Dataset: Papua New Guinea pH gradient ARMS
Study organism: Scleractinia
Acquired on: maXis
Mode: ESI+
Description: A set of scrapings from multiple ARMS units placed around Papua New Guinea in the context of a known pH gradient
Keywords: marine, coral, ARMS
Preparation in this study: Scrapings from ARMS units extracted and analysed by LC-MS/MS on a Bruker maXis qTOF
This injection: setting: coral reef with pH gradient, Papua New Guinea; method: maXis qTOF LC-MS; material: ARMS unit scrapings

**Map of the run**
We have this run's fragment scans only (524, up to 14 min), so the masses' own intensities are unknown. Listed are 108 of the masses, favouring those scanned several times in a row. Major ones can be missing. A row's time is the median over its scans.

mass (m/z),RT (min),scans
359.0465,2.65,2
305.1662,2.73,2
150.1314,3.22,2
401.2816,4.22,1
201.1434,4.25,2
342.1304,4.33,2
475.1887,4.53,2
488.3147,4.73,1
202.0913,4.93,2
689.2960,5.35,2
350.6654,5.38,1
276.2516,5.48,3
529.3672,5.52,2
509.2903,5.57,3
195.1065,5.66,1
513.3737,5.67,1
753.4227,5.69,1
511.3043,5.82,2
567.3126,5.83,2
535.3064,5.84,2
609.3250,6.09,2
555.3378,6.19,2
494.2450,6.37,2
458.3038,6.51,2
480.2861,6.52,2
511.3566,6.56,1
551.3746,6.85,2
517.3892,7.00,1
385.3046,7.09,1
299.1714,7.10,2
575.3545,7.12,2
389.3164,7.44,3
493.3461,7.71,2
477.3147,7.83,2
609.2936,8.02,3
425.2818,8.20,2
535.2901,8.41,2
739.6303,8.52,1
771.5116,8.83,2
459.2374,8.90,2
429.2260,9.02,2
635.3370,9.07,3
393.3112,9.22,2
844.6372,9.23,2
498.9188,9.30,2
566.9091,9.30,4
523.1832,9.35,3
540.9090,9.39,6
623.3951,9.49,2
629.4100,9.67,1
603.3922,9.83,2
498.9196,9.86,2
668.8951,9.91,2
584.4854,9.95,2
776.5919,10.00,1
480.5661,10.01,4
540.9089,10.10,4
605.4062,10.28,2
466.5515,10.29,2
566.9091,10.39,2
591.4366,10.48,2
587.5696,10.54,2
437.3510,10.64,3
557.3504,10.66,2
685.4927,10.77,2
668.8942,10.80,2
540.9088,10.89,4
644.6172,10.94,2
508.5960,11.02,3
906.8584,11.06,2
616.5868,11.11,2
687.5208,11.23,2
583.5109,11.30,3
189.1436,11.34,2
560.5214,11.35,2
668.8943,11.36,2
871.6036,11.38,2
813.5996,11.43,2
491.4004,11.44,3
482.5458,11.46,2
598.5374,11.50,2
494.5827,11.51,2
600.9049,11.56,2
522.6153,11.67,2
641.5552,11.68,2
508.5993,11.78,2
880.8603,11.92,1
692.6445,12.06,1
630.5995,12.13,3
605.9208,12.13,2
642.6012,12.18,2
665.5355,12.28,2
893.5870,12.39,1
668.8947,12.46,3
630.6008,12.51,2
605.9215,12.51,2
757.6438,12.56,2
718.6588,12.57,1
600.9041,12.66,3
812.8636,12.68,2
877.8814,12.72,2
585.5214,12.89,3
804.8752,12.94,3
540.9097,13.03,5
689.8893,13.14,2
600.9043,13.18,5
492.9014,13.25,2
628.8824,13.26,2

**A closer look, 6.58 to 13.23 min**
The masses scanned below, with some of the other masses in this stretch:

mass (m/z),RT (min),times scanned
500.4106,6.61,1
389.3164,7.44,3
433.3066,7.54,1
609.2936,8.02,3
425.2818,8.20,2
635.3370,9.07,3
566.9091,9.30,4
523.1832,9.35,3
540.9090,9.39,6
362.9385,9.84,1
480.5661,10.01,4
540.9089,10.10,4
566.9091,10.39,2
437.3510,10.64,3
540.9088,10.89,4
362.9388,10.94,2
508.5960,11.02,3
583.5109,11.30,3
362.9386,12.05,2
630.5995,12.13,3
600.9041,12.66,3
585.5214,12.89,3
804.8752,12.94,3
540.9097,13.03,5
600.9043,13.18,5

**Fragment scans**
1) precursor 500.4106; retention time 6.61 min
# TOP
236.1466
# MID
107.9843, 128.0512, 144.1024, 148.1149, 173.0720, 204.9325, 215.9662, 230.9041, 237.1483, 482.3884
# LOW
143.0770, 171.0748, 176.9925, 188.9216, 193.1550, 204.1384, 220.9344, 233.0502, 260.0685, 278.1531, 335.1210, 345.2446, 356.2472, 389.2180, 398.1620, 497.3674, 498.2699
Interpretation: Tentative composition C32H54NO3+. This ion alone may not settle the call. Much of the strong signal is not assigned to this ion.

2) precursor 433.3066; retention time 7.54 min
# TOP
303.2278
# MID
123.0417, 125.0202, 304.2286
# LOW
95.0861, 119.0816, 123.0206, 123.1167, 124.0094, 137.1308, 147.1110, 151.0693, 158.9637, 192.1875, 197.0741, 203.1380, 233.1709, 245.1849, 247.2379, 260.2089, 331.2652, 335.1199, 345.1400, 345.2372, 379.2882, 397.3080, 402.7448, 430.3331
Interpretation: Tentative composition C25H41N2O4+.

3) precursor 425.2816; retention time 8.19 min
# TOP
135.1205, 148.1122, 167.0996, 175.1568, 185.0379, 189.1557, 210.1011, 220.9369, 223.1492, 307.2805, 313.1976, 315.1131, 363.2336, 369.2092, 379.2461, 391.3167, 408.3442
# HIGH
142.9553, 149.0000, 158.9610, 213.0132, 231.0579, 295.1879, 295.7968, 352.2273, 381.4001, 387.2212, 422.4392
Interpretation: Tentative composition C26H37N2O3+.

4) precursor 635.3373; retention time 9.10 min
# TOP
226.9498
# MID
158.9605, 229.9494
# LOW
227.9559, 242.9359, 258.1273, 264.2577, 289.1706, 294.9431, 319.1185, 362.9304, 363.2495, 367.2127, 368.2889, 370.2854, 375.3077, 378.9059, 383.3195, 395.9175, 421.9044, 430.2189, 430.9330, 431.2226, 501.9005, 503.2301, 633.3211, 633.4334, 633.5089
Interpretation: Tentative composition C30H47N6O9+. This spectrum alone may not be enough to confirm it. Much of the strong signal is not assigned to this ion.

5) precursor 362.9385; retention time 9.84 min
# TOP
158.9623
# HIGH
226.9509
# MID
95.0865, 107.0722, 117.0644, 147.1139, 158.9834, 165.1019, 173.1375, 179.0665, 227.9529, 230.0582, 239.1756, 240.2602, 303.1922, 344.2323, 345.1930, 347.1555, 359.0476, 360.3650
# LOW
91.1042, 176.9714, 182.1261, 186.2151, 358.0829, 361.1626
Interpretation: Likely inorganic or metal-containing ion. A better scan would help confirm this.

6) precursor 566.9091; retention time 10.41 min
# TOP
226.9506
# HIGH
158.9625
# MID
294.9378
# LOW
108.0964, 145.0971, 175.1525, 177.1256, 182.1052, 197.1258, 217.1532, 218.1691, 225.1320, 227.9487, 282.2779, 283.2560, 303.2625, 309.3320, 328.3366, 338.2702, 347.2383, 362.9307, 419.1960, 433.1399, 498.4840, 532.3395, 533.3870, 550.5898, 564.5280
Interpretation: Likely inorganic or metal-containing ion. A better scan would help confirm this.

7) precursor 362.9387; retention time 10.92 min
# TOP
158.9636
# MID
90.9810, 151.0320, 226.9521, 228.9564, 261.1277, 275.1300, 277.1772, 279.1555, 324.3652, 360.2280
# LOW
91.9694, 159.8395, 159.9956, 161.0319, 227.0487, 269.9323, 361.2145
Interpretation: Likely inorganic or metal-containing ion. A better scan would help confirm this.

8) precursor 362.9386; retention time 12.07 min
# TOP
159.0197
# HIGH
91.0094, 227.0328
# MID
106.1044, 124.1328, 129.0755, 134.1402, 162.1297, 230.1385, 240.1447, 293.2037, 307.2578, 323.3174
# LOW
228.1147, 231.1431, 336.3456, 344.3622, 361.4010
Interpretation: Likely inorganic or metal-containing ion. A better scan would help confirm this.

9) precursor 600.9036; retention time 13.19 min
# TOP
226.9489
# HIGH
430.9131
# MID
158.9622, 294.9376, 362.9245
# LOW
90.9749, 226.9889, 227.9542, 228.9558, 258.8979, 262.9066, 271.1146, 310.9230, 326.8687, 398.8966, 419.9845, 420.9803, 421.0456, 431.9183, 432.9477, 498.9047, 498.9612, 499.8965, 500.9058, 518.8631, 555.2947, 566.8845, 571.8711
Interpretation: Likely inorganic or metal-containing ion.

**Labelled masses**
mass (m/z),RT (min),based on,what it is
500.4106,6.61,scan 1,tentatively C32H54NO3+ (the spectrum may be mixed)
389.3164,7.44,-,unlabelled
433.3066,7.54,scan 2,tentatively C25H41N2O4+
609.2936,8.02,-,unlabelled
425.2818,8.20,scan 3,tentatively C26H37N2O3+
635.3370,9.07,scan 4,tentatively C30H47N6O9+ (the spectrum may be mixed)
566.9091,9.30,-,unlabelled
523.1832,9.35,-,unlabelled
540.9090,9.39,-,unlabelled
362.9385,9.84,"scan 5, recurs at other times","probably an inorganic or metal-containing ion (perhaps background, or a peak's tail)"
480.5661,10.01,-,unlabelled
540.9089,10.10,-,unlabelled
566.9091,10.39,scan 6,probably an inorganic or metal-containing ion
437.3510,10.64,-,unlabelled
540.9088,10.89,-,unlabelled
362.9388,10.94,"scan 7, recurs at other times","probably an inorganic or metal-containing ion (perhaps background, or a peak's tail)"
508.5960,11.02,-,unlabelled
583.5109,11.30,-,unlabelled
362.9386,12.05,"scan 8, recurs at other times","probably an inorganic or metal-containing ion (perhaps background, or a peak's tail)"
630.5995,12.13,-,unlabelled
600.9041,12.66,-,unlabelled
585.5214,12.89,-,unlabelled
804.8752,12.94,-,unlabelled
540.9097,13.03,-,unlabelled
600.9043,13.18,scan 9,probably an inorganic or metal-containing ion